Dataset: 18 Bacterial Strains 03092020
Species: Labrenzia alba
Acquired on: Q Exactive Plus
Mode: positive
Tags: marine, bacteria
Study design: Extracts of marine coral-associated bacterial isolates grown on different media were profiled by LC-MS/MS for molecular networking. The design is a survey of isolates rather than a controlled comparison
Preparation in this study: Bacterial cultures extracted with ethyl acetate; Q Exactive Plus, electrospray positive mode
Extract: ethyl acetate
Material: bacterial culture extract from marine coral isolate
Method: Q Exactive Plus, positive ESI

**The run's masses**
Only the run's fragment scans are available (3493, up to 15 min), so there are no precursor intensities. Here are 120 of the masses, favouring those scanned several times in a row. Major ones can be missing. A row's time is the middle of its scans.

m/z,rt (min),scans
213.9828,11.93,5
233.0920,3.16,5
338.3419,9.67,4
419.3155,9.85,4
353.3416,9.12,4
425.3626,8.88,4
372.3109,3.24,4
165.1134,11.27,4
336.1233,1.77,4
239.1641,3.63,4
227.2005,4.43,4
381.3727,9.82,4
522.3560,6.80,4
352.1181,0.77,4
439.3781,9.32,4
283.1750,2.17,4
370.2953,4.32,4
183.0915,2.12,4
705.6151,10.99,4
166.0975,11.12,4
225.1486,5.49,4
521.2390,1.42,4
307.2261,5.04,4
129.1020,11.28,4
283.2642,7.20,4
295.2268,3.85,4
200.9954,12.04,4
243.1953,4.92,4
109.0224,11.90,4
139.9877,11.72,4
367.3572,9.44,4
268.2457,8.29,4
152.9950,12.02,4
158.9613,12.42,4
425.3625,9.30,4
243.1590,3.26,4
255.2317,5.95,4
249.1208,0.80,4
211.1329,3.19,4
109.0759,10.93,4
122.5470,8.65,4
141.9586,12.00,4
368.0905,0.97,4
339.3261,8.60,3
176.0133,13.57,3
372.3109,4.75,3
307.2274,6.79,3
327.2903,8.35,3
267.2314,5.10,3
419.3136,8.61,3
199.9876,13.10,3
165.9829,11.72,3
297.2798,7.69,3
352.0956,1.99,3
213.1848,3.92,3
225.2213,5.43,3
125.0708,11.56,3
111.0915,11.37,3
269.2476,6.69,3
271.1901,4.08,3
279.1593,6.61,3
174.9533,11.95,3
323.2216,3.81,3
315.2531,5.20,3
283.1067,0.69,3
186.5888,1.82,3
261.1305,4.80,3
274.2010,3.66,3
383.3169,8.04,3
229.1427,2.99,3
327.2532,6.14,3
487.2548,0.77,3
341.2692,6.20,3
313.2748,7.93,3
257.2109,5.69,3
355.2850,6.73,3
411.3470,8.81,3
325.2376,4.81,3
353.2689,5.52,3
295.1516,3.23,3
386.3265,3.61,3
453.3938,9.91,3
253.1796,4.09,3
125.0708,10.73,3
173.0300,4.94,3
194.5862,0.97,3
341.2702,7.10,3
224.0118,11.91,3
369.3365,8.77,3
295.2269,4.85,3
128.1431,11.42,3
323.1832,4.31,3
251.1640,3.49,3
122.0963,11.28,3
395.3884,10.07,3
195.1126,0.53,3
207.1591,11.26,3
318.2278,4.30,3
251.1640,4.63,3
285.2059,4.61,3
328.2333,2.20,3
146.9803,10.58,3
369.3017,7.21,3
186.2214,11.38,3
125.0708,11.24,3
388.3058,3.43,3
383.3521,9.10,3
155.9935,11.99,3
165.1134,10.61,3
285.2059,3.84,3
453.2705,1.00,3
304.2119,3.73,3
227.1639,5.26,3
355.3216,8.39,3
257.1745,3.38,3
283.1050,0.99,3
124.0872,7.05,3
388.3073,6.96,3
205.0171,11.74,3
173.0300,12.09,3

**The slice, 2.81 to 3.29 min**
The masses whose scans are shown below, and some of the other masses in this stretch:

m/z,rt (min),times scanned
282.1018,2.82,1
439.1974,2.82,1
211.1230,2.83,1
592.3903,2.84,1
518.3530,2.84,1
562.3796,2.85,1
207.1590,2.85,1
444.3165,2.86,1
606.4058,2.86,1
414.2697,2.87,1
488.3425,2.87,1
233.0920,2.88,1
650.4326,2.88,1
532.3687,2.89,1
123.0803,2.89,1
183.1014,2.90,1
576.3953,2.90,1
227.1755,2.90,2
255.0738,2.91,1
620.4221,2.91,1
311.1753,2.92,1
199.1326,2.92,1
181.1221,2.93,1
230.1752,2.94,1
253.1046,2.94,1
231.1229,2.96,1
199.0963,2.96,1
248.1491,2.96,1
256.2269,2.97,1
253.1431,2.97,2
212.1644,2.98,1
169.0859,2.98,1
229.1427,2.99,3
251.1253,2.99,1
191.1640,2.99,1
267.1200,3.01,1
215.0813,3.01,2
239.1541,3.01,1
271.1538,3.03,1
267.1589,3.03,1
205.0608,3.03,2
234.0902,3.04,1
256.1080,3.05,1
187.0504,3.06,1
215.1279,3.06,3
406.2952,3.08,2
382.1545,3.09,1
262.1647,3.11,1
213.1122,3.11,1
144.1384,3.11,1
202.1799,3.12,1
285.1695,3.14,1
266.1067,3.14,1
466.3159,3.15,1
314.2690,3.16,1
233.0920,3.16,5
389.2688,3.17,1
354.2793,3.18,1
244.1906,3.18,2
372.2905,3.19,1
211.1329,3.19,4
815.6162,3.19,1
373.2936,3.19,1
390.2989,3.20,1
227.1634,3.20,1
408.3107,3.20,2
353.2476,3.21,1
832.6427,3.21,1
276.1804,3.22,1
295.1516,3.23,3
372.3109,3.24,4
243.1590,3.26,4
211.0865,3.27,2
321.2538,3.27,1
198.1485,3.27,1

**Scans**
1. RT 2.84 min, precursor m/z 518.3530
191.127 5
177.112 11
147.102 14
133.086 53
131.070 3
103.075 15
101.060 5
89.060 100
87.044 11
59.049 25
Ion C23H52NO11+, likely [M+NH4]+ of C23H48O11; structure open. (p = 0.97). Likely class: Organooxygen compounds.
Assigned peaks:
  59.049 C3H7O+
  87.044 C4H7O2+
  89.060 C4H9O2+
  101.060 C5H9O2+
  103.075 C5H11O2+
  133.086 C6H13O3+
  147.102 C7H15O3+
  177.112 C8H17O4+
  191.127 C9H19O4+

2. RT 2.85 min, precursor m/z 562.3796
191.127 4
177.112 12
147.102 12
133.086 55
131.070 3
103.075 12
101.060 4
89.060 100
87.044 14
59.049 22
Ion C25H56NO12+, likely [M+NH4]+ of C25H52O12; structure open. (p = 0.99). Likely class: Organooxygen compounds.
Assigned peaks:
  59.049 C3H7O+
  87.044 C4H7O2+
  89.060 C4H9O2+
  103.075 C5H11O2+
  133.086 C6H13O3+
  147.102 C7H15O3+
  177.112 C8H17O4+
  191.127 C9H19O4+
Candidates for C25H52O12 [M+NH4]+, with the chance of each:
  0.06 CC(C)OCCOCCOCCOCCOCCOCCOCCOCCOCCOCCOCCO
  0.05 CCOCCOCCOCCOCCOCCOCCOCCOCCOCCOCCOCCOC
  0.04 CC(COCCOCCOCCOCCOCCO)OCC(C)OCC(C)OCCOCCOCCO (in silico)
  0.85 not listed

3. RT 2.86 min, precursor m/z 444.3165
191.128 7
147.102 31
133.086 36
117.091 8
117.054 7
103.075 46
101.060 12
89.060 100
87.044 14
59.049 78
Ion C20H46NO9+, likely [M+NH4]+ of C20H42O9; structure open. (p = 0.97). Likely class: Organooxygen compounds.
Assigned peaks:
  59.049 C3H7O+
  87.044 C4H7O2+
  89.060 C4H9O2+
  101.060 C5H9O2+
  103.075 C5H11O2+
  117.054 C5H9O3+
  117.091 C6H13O2+
  133.086 C6H13O3+
  147.102 C7H15O3+
  191.128 C9H19O4+

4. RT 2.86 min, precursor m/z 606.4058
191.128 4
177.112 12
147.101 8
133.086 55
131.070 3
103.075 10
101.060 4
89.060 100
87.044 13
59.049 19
Ion C27H60NO13+, likely [M+NH4]+ of C27H56O13; structure open. (p = 0.99).
Assigned peaks:
  59.049 C3H7O+
  87.044 C4H7O2+
  89.060 C4H9O2+
  101.060 C5H9O2+
  103.075 C5H11O2+
  133.086 C6H13O3+
  147.101 C7H15O3+
  177.112 C8H17O4+

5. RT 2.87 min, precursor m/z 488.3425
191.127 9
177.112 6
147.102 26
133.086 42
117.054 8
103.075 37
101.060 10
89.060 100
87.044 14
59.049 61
Ion C22H50NO10+, likely [M+NH4]+ of C22H46O10; structure open. (p = 0.99). Likely class: Organooxygen compounds.
Assigned peaks:
  59.049 C3H7O+
  87.044 C4H7O2+
  89.060 C4H9O2+
  101.060 C5H9O2+
  103.075 C5H11O2+
  117.054 C5H9O3+
  133.086 C6H13O3+
  147.102 C7H15O3+
  177.112 C8H17O4+
  191.127 C9H19O4+
Candidates for C22H46O10 [M+NH4]+, with the chance of each:
  0.28 CCCOCCOCCOCCOCCOCCOCCOCCOCCOCCOC
  0.11 COCCOCCOCCOCCOCCOCCOCCOCCOCCOC(C)C
  0.61 not listed

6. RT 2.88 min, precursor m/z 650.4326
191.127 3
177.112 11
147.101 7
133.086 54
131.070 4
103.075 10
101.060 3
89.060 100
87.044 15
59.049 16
Ion C29H64NO14+, likely [M+NH4]+ of C29H60O14; structure open. (p = 0.92). Likely class: Organooxygen compounds.
Assigned peaks:
  59.049 C3H7O+
  87.044 C4H7O2+
  89.060 C4H9O2+
  103.075 C5H11O2+
  133.086 C6H13O3+
  147.101 C7H15O3+
  177.112 C8H17O4+

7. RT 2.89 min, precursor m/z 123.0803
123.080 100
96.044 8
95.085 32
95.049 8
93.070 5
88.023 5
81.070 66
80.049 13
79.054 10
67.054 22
Ion C8H11O+, likely [M+H]+ of C8H10O; structure open. (p = 0.95). Likely class: Phenols.
Assigned peaks:
  67.054 C5H7+ loss of C3H4O
  79.054 C6H7+ loss of C2H4O
  81.070 C6H9+ loss of C2H2O
  93.070 C7H9+ loss of CH2O
  95.049 C6H7O+ loss of C2H4
  95.085 C7H11+ loss of CO
  123.080 precursor
Candidates for C8H10O [M+H]+, with the chance of each:
  0.06 3,4-Xylenol, Cc1ccc(O)cc1C
  0.04 2-Methylbenzyl alcohol, Cc1ccccc1CO
  0.04 2,4-dimethylphenol, Cc1ccc(O)c(C)c1
  0.04 4-Ethylphenol, CCc1ccc(O)cc1
  0.04 2,6-Xylenol, Cc1cccc(C)c1O
  0.78 not listed

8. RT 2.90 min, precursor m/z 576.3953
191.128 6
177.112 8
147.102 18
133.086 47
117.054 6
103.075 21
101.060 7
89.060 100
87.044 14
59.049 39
Ion C26H58NO12+, likely [M+NH4]+ of C26H54O12; structure open. (p = 0.98). Likely class: Organooxygen compounds.
Assigned peaks:
  59.049 C3H7O+
  87.044 C4H7O2+
  89.060 C4H9O2+
  101.060 C5H9O2+
  103.075 C5H11O2+
  117.054 C5H9O3+
  133.086 C6H13O3+
  147.102 C7H15O3+
  177.112 C8H17O4+
  191.128 C9H19O4+
Candidates for C26H54O12 [M+NH4]+, with the chance of each:
  0.21 COCCOCCOCCOCCOCCOCCOCCOCCOCCOCCOCCOC(C)C
  0.09 CCCOCCOCCOCCOCCOCCOCCOCCOCCOCCOCCOCCOC
  0.04 CCCOCCOCCOCCOCC(COCCOCCOCCOC)OCCOCCOCCOC
  0.66 not listed

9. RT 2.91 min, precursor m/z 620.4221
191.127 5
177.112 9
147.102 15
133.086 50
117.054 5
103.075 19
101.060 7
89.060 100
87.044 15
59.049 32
Ion C28H62NO13+, likely [M+NH4]+ of C28H58O13; structure open. (p = 0.96).
Assigned peaks:
  59.049 C3H7O+
  87.044 C4H7O2+
  89.060 C4H9O2+
  101.060 C5H9O2+
  103.075 C5H11O2+
  117.054 C5H9O3+
  133.086 C6H13O3+
  147.102 C7H15O3+
  177.112 C8H17O4+
  191.127 C9H19O4+

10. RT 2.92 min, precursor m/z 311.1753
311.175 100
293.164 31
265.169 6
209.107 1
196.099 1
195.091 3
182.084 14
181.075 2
Ion C19H23N2O2+, likely [M+H]+ of C19H22N2O2; structure open. (p = 0.96).
Assigned peaks:
  181.075 C12H9N2+
  182.084 C12H10N2+•
  195.091 C13H11N2+
  265.169 C18H21N2+ loss of CH2O2
  293.164 C19H21N2O+ loss of H2O
  311.175 precursor
Candidates for C19H22N2O2 [M+H]+, with the chance of each:
  0.17 O=C(O)CCCCCCCc1nccc2c1[nH]c1ccccc12 (in silico)
  0.12 9-cyclopenta[f]indazol-3-ylnonanoic acid, O=C(O)CCCCCCCCC1=NN=c2cc3c(cc21)=CC=C3
  0.71 not listed

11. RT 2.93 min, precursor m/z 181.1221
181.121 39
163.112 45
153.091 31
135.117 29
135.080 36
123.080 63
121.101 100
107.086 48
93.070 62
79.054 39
Ion formula C11H17O2+; adduct and structure open. (p = 1.00).
Assigned peaks:
  79.054 C6H7+
  93.070 C7H9+ loss of C4H8O2
  107.086 C8H11+ loss of C3H6O2
  123.080 C8H11O+ loss of C3H6O
  135.080 C9H11O+ loss of C2H6O
  135.117 C10H15+ loss of CH2O2
  153.091 C9H13O2+ loss of C2H4
  163.112 C11H15O+ loss of H2O
  181.121 precursor

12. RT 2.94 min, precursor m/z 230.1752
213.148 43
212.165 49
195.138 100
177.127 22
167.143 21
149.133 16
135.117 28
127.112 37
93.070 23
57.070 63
Ion formula C12H24NO3+; adduct and structure open. (p = 0.99).
Assigned peaks:
  57.070 C4H9+
  93.070 C7H9+
  127.112 C8H15O+
  135.117 C10H15+
  149.133 C11H17+
  167.143 C11H19O+ loss of CH5NO2
  177.127 C12H17O+ loss of 2 H2O + NH3
  195.138 C12H19O2+ loss of H2O + NH3
  212.165 C12H22NO2+ loss of H2O
  213.148 C12H21O3+ loss of NH3

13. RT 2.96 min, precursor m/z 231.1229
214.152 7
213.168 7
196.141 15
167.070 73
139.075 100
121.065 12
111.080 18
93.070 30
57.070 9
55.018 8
Ion C11H19O5+, likely [M+H]+ of C11H18O5; structure open. (p = 0.95).
Assigned peaks:
  55.018 C3H3O+
  57.070 C4H9+
  93.070 C7H9+
  111.080 C7H11O+
  121.065 C8H9O+
  139.075 C8H11O2+ loss of C3H8O3
  167.070 C9H11O3+
Candidates for C11H18O5 [M+H]+, with the chance of each:
  0.17 dimethyl 4-oxononanedioate, COC(=O)CCCCC(=O)CCC(=O)OC
  0.83 not listed

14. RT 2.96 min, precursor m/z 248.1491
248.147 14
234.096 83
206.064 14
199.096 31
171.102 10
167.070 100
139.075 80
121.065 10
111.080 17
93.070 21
Appears at about the same time as scan 13, and together they fit one molecule, C11H18O5, as [M+H]+ there and [M+NH4]+ here. The ion is then C11H22NO5+.
Assigned peaks:
  93.070 C7H9+
  111.080 C7H11O+
  121.065 C8H9O+
  139.075 C8H11O2+
  167.070 C9H11O3+
  171.102 C9H15O3+ loss of C2H7NO2
  199.096 C10H15O4+
  248.147 precursor

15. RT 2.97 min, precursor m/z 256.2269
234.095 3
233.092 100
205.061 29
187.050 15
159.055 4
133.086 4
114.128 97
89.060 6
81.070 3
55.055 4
Fragments with one fitting formula: 114.128 C7H16N+, 89.060 C4H9O2+. No confident formula. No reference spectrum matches.

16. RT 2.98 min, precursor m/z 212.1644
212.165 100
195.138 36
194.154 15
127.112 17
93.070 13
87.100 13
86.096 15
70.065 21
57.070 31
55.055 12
Ion formula C12H22NO2+; adduct and structure open. (p = 0.99).
Assigned peaks:
  55.055 C4H7+
  57.070 C4H9+
  70.065 C4H8N+
  86.096 C5H12N+
  93.070 C7H9+
  127.112 C8H15O+ loss of C4H7NO
  194.154 C12H20NO+ loss of H2O
  195.138 C12H19O2+ loss of NH3
  212.165 precursor

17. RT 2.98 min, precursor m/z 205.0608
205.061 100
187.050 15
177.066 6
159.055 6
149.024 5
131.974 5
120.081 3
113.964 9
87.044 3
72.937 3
Best ion formula, uncertain: C10H9N2O3+.

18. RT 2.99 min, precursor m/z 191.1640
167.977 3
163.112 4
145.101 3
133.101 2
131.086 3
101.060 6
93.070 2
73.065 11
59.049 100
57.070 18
Ion C10H23O3+, likely [M+H]+ of C10H22O3; structure open. (p = 0.94).
Assigned peaks:
  57.070 C4H9+
  59.049 C3H7O+
  73.065 C4H9O+
  101.060 C5H9O2+
Candidates for C10H22O3 [M+H]+, with the chance of each:
  0.24 1-(1-butoxypropan-2-yloxy)propan-2-ol, CCCCOCC(C)OCC(C)O
  0.05 2-(2-butoxypropoxy)propan-1-ol, CCCCOC(C)COC(C)CO
  0.03 3-(3-butoxypropoxy)propan-1-ol, CCCCOCCCOCCCO (in silico)
  0.68 not listed

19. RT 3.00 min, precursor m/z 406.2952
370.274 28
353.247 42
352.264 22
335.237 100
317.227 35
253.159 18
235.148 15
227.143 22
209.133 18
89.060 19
Ion formula C24H40NO4+; adduct and structure open. (p = 0.99). Likely class: Steroids and steroid derivatives.
Assigned peaks:
  209.133 C16H17+
  317.227 C24H29+
  335.237 C24H31O+
  352.264 C24H34NO+ loss of 3 H2O
  353.247 C24H33O2+ loss of 2 H2O + NH3
  370.274 C24H36NO2+ loss of 2 H2O

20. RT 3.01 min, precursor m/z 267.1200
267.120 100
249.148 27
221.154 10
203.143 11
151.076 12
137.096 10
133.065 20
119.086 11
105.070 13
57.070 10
Best ion formula, uncertain: C12H20NaO5+. This ion alone may not settle the call. (p = 0.65).
Assigned peaks:
  57.070 C4H9+
  105.070 C8H9+
  119.086 C9H11+
  133.065 C9H9O+
  137.096 C9H13O+
  151.076 C9H11O2+
  267.120 precursor

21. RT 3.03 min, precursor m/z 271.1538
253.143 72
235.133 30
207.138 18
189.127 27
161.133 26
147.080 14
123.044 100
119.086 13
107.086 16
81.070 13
Ion formula C14H23O5+; adduct and structure open. (p = 1.00).
Assigned peaks:
  81.070 C6H9+
  107.086 C8H11+
  119.086 C9H11+
  123.044 C7H7O2+
  147.080 C10H11O+
  161.133 C12H17+
  189.127 C13H17O+
  207.138 C13H19O2+ loss of CH2O2 + H2O
  235.133 C14H19O3+ loss of 2 H2O
  253.143 C14H21O4+ loss of H2O

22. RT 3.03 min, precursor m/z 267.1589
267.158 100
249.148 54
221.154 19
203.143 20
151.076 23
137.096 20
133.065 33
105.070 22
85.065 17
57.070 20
Ion formula C15H23O4+; adduct and structure open. (p = 0.99).
Assigned peaks:
  57.070 C4H9+
  85.065 C5H9O+
  105.070 C8H9+
  133.065 C9H9O+
  137.096 C9H13O+
  151.076 C9H11O2+
  203.143 C14H19O+ loss of CH2O2 + H2O
  221.154 C14H21O2+ loss of CH2O2
  249.148 C15H21O3+ loss of H2O
  267.158 precursor

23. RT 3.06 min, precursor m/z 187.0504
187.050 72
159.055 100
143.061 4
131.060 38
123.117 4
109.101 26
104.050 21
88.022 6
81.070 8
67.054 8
Ion formula C10H7N2O2+; adduct and structure open. Possibly formed in the source. (p = 0.92).
Assigned peaks:
  104.050 C7H6N+ loss of C3HNO2
  131.060 C8H7N2+ loss of C2O2
  143.061 C9H7N2+ loss of CO2
  159.055 C9H7N2O+ loss of CO
  187.050 precursor

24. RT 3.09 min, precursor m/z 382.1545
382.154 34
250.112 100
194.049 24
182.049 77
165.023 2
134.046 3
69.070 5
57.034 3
[M+H]+ of C16H23N5O4S, probably CSc1nc(NCC=C(C)C)c2ncn(C3OC(CO)C(O)C3O)c2n1. (p = 0.78). Likely class: Purine nucleosides.
Assigned peaks:
  69.070 C5H9+
  182.049 C6H8N5S+
  194.049 C7H8N5S+
  250.112 C11H16N5S+
  382.154 precursor
Candidates for C16H23N5O4S [M+H]+, with the chance of each:
  0.78 CSc1nc(NCC=C(C)C)c2ncn(C3OC(CO)C(O)C3O)c2n1
  0.22 not listed

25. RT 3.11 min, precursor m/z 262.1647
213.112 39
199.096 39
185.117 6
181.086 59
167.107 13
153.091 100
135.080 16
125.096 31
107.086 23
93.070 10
Ion C12H24NO5+, likely [M+NH4]+ of C12H20O5; structure open. (p = 0.99).
Assigned peaks:
  93.070 C7H9+
  107.086 C8H11+
  125.096 C8H13O+
  135.080 C9H11O+
  153.091 C9H13O2+
  167.107 C10H15O2+
  181.086 C10H13O3+
  185.117 C10H17O3+ loss of C2H7NO2
  199.096 C10H15O4+
  213.112 C11H17O4+
Candidates for C12H20O5 [M+NH4]+, with the chance of each:
  0.42 dimethyl 4-oxodecanedioate, COC(=O)CCCCCC(=O)CCC(=O)OC
  0.04 dimethyl 5-oxodecanedioate, COC(=O)CCCCC(=O)CCCC(=O)OC
  0.54 not listed

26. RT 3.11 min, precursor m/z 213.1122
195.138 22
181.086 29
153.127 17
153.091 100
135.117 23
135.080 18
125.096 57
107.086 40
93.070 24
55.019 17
Ion formula C11H17O4+; adduct and structure open. Possibly formed in the source. (p = 1.00).
Assigned peaks:
  55.019 C3H3O+
  93.070 C7H9+
  107.086 C8H11+
  125.096 C8H13O+ loss of C3H4O3
  135.080 C9H11O+ loss of C2H6O3
  135.117 C10H15+ loss of CH2O4
  153.091 C9H13O2+ loss of C2H4O2
  181.086 C10H13O3+ loss of CH4O

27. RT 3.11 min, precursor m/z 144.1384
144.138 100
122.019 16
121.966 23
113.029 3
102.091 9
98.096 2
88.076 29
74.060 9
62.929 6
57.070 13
Tentatively Octanamide, CCCCCCCC(N)=O (C8H17NO, [M+H]+). (p = 0.52). Likely class: Fatty Acyls.
Assigned peaks:
  57.070 C4H9+ loss of C4H9NO
  74.060 C3H8NO+ loss of C5H10
  88.076 C4H10NO+ loss of C4H8
  98.096 C6H12N+ loss of C2H6O
  102.091 C5H12NO+ loss of C3H6
  144.138 precursor
Candidates for C8H17NO [M+H]+, with the chance of each:
  0.52 Octanamide, CCCCCCCC(N)=O
  0.48 not listed

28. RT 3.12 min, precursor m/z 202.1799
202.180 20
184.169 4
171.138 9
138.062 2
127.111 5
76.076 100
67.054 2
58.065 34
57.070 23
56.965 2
Tentatively N-(2-hydroxypropyl)octanamide, CCCCCCCC(=O)NCC(C)O (C11H23NO2, [M+H]+). (p = 0.60). Likely class: Fatty Acyls.
Assigned peaks:
  57.070 C4H9+
  58.065 C3H8N+
  76.076 C3H10NO+
  127.111 C8H15O+ loss of C3H9NO
  171.138 C10H19O2+ loss of CH5N
  184.169 C11H22NO+ loss of H2O
  202.180 precursor
Candidates for C11H23NO2 [M+H]+, with the chance of each:
  0.60 N-(2-hydroxypropyl)octanamide, CCCCCCCC(=O)NCC(C)O
  0.40 not listed

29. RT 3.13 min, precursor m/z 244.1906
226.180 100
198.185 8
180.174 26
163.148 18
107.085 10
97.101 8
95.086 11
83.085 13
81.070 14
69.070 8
Ion C13H26NO3+, likely [M+H]+ of C13H25NO3; structure open. (p = 0.98). Likely class: Fatty Acyls.
Assigned peaks:
  69.070 C5H9+
  81.070 C6H9+
  83.085 C6H11+
  95.086 C7H11+
  97.101 C7H13+
  107.085 C8H11+
  163.148 C12H19+
  180.174 C12H22N+ loss of CH2O2 + H2O
  198.185 C12H24NO+ loss of CH2O2
  226.180 C13H24NO2+ loss of H2O
Candidates for C13H25NO3 [M+H]+, with the chance of each:
  0.21 13-amino-13-oxotridecanoic acid, NC(=O)CCCCCCCCCCCC(=O)O (in silico)
  0.79 not listed

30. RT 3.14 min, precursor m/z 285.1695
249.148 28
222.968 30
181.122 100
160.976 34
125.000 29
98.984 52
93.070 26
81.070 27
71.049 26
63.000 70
Tentatively Dihydroartemisinin, CC1CCC2C(C)C(O)OC3OC4(C)CCC1C32OO4 (C15H24O5, [M+H]+). (p = 0.56).
Assigned peaks:
  71.049 C4H7O+
  81.070 C6H9+
  93.070 C7H9+
  181.122 C11H17O2+
  249.148 C15H21O3+ loss of 2 H2O
Candidates for C15H24O5 [M+H]+, with the chance of each:
  0.56 Dihydroartemisinin, CC1CCC2C(C)C(O)OC3OC4(C)CCC1C32OO4
  0.44 not listed

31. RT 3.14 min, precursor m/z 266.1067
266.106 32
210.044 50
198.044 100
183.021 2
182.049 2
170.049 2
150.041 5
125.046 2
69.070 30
Ion C11H16N5OS+, likely [M+H]+ of C11H15N5OS; structure open. (p = 0.97). Likely class: Imidazopyrimidines.
Assigned peaks:
  69.070 C5H9+
  150.041 C5H4N5O+
  198.044 C6H8N5OS+ loss of C5H8
  210.044 C7H8N5OS+ loss of C4H8
  266.106 precursor
Candidates for C11H15N5OS [M+H]+, with the chance of each:
  0.14 CSc1nc(NCC=C(C)C)c2[nH]c(=O)[nH]c2n1 (in silico)
  0.86 not listed

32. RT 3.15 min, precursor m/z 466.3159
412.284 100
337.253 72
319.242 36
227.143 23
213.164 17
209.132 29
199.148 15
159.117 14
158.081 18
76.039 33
Putatively glycocholic acid (C26H43NO6, [M+H]+): C(N=C(O)CCC(C)C1CCC2C3C(O)CC4CC(O)CCC4(C)C3CC(O)C12C)C(=O)O Regioisomers cannot be ruled out by MS2. (Lipids and lipid-like molecules > Steroids and steroid derivatives).
Assigned peaks:
  76.039 C2H6NO2+
  158.081 C7H12NO3+
  159.117 C12H15+
  199.148 C15H19+
  209.132 C16H17+
  213.164 C16H21+
  227.143 C16H19O+
  319.242 C24H31+
  337.253 C24H33O+
  412.284 C26H38NO3+ loss of 3 H2O

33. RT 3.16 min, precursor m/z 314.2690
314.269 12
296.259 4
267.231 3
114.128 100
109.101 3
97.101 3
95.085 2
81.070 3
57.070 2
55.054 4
Best ion formula, uncertain: C18H36NO3+. (p = 0.90).
Assigned peaks:
  55.054 C4H7+
  114.128 C7H16N+
  296.259 C18H34NO2+ loss of H2O
  314.269 precursor

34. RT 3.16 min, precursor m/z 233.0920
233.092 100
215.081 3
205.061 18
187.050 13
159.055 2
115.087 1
[M+H]+ of C12H12N2O3: nalidixic acid, CCn1cc(C(=O)O)c(=O)c2ccc(C)nc21. (p = 0.93). Likely class: Diazanaphthalenes.
Assigned peaks:
  159.055 C9H7N2O+ loss of C3H6O2
  187.050 C10H7N2O2+ loss of C2H6O
  205.061 C10H9N2O3+ loss of C2H4
  215.081 C12H11N2O2+ loss of H2O
  233.092 precursor
Candidates for C12H12N2O3 [M+H]+, with the chance of each:
  0.93 nalidixic acid, CCn1cc(C(=O)O)c(=O)c2ccc(C)nc21
  0.07 not listed

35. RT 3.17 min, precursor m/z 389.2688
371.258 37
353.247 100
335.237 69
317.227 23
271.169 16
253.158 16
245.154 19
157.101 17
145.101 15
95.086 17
Ion formula C24H37O4+; adduct and structure open. (p = 1.00). Likely class: Steroids and steroid derivatives.
Assigned peaks:
  95.086 C7H11+
  145.101 C11H13+
  157.101 C12H13+
  245.154 C16H21O2+
  271.169 C18H23O2+
  317.227 C24H29+
  335.237 C24H31O+ loss of 3 H2O
  353.247 C24H33O2+ loss of 2 H2O
  371.258 C24H35O3+ loss of H2O

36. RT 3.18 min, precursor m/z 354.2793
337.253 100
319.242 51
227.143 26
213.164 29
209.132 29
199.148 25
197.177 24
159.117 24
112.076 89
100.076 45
Ion formula C24H36NO+; adduct and structure open. (p = 0.92).
Assigned peaks:
  100.076 C5H10NO+
  112.076 C6H10NO+
  159.117 C12H15+
  199.148 C15H19+
  209.132 C16H17+
  213.164 C16H21+
  227.143 C16H19O+
  319.242 C24H31+ loss of H2O + NH3
  337.253 C24H33O+ loss of NH3

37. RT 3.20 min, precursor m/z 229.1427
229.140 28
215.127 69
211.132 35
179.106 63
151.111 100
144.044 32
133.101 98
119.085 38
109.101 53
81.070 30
Level 3: related to the [M+H]+ ion of 10-Methoxy-10-oxodecanoic acid, COC(=O)CCCCCCCCC(=O)O, with +C (+12.0000 Da). Formula C12H20O4, [M+H]+. The formula is firmer than the structure.
Assigned peaks:
  81.070 C6H9+
  109.101 C8H13+
  119.085 C9H11+
  133.101 C10H13+
  151.111 C10H15O+ loss of C2H6O3
  179.106 C11H15O2+
  215.127 C11H19O4+ loss of CH2

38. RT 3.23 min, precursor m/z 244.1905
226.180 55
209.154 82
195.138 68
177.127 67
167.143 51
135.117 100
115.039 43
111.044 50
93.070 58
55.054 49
Best ion formula, uncertain: C13H26NO3+. (p = 0.53).
Assigned peaks:
  55.054 C4H7+
  93.070 C7H9+
  111.044 C6H7O2+
  115.039 C5H7O3+
  135.117 C10H15+
  167.143 C11H19O+ loss of C2H7NO2
  177.127 C12H17O+
  195.138 C12H19O2+
  209.154 C13H21O2+ loss of H2O + NH3
  226.180 C13H24NO2+ loss of H2O

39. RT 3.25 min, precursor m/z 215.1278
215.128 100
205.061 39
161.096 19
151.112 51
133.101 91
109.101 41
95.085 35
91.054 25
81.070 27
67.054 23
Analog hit: FA 12:2;O2 | [M+H]+ | delta -14.0157 | -CH2. Formula C11H18O4, [M+H]+. The link is tentative.
Assigned peaks:
  67.054 C5H7+
  81.070 C6H9+
  91.054 C7H7+
  95.085 C7H11+
  109.101 C8H13+
  133.101 C10H13+
  151.112 C10H15O+ loss of CH2O2 + H2O
  161.096 C11H13O+ loss of 3 H2O
  215.128 precursor

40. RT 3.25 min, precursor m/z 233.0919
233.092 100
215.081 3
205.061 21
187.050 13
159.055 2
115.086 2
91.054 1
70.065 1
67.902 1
[M+H]+ of C12H12N2O3: nalidixic acid, CCn1cc(C(=O)O)c(=O)c2ccc(C)nc21. (p = 0.93). Likely class: Diazanaphthalenes.
Assigned peaks:
  91.054 C7H7+
  159.055 C9H7N2O+ loss of C3H6O2
  187.050 C10H7N2O2+ loss of C2H6O
  205.061 C10H9N2O3+ loss of C2H4
  215.081 C12H11N2O2+ loss of H2O
  233.092 precursor
Candidates for C12H12N2O3 [M+H]+, with the chance of each:
  0.93 nalidixic acid, CCn1cc(C(=O)O)c(=O)c2ccc(C)nc21
  0.07 not listed

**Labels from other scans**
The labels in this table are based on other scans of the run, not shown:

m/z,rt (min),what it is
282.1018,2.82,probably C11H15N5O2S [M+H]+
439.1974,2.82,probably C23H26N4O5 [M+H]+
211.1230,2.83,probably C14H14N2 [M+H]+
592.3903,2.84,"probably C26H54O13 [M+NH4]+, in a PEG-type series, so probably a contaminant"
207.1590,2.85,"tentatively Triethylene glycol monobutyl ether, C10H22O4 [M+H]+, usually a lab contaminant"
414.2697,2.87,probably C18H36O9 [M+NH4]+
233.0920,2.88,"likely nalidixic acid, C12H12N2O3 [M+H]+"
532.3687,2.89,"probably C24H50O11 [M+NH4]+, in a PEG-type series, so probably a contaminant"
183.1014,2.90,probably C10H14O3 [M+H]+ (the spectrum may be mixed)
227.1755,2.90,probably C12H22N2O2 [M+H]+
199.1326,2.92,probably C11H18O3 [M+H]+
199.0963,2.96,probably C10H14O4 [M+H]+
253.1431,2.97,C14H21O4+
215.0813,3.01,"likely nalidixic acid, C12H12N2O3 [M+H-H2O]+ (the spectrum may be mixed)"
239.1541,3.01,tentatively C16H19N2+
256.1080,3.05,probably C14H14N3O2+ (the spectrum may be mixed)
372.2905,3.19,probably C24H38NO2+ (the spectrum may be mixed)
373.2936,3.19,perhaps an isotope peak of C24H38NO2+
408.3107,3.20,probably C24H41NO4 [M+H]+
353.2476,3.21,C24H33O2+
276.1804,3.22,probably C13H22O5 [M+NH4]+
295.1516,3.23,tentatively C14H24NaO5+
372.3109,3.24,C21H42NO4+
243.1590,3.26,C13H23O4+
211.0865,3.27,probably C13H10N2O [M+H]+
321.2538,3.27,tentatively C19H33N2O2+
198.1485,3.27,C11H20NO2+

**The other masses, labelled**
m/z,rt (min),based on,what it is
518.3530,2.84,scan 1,"probably C23H48O11 [M+NH4]+, in a PEG-type series, so probably a contaminant"
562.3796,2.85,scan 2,"probably C25H52O12 [M+NH4]+, in a PEG-type series, so probably a contaminant"
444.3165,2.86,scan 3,"probably C20H42O9 [M+NH4]+, in a PEG-type series, so probably a contaminant"
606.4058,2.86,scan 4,"probably C27H56O13 [M+NH4]+, in a PEG-type series, so probably a contaminant"
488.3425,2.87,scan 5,"probably C22H46O10 [M+NH4]+, in a PEG-type series, so probably a contaminant"
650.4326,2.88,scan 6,"probably C29H60O14 [M+NH4]+, in a PEG-type series, so probably a contaminant"
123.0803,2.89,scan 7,probably C8H10O [M+H]+
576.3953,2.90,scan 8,"probably C26H54O12 [M+NH4]+, in a PEG-type series, so probably a contaminant"
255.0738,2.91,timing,probably [M+Na]+ of the molecule that gives 233.0920 (likely nalidixic acid)
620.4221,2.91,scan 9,"probably C28H58O13 [M+NH4]+, in a PEG-type series, so probably a contaminant"
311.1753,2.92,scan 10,probably C19H22N2O2 [M+H]+
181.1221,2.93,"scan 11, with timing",probably [M+H-H2O]+ of the molecule that gives 199.1326 (C11H18O3)
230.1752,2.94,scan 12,C12H24NO3+
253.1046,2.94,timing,probably [M+Na]+ of the molecule that gives 231.1229 (C11H18O5)
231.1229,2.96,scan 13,probably C11H18O5 [M+H]+
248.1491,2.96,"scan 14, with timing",probably [M+NH4]+ of the molecule that gives 231.1229 (C11H18O5)
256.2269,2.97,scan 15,not assigned
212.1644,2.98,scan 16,C12H22NO2+
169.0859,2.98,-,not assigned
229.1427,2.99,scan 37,probably C12H20O4 [M+H]+
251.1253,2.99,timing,probably [M+Na]+ of the molecule that gives 229.1427 (C12H20O4)
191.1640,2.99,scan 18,probably C10H22O3 [M+H]+
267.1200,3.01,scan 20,tentatively C12H20NaO5+
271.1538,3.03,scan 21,C14H23O5+
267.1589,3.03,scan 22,C15H23O4+
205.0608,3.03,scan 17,tentatively C10H9N2O3+
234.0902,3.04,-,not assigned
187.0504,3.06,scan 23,C10H7N2O2+
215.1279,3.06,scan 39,probably C11H18O4 [M+H]+
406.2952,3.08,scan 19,C24H40NO4+
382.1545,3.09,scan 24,"likely CSc1nc(NCC=C(C)C)c2ncn(C3OC(CO)C(O)C3O)c2n1, C16H23N5O4S [M+H]+"
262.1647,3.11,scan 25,probably C12H20O5 [M+NH4]+
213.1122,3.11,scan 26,C11H17O4+
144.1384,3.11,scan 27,"tentatively Octanamide, C8H17NO [M+H]+"
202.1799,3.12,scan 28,"tentatively N-(2-hydroxypropyl)octanamide, C11H23NO2 [M+H]+, usually a lab contaminant"
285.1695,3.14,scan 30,"tentatively Dihydroartemisinin, C15H24O5 [M+H]+"
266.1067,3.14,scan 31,probably C11H15N5OS [M+H]+
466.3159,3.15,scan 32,"putatively glycocholic acid, C26H43NO6 [M+H]+"
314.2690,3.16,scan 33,tentatively C18H36NO3+
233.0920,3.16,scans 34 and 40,"nalidixic acid, C12H12N2O3 [M+H]+"
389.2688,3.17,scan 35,C24H37O4+
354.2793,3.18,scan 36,C24H36NO+
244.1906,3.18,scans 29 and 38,probably C13H25NO3 [M+H]+
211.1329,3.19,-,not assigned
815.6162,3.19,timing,probably [2M+H]+ of the molecule that gives 408.3107 (C24H41NO4)
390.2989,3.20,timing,probably [M+H-H2O]+ of the molecule that gives 408.3107 (C24H41NO4)
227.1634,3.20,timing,probably [M+H-NH3]+ of the molecule that gives 244.1906 (C13H25NO3)
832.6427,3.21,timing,probably [2M+NH4]+ of the molecule that gives 408.3107 (C24H41NO4)

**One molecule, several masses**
- At 2.88 min, 2 masses probably come from one molecule, likely nalidixic acid (C12H12N2O3): 233.0920 [M+H]+ and 255.0738 [M+Na]+.
- At 2.92 min, 2 masses probably come from one molecule, C11H18O3: 199.1326 [M+H]+ and 181.1221 [M+H-H2O]+.
- At 2.96 min, 3 masses probably come from one molecule, C11H18O5: 231.1229 [M+H]+, 253.1046 [M+Na]+ and 248.1491 [M+NH4]+.
- At 2.99 min, 2 masses probably come from one molecule, C12H20O4: 229.1427 [M+H]+ and 251.1253 [M+Na]+.
- At 3.18 min, 2 masses probably come from one molecule, C13H25NO3: 244.1906 [M+H]+ and 227.1634 [M+H-NH3]+.
- At 3.20 min, 4 masses probably come from one molecule, C24H41NO4: 408.3107 [M+H]+, 390.2989 [M+H-H2O]+, 815.6162 [2M+H]+ and 832.6427 [2M+NH4]+.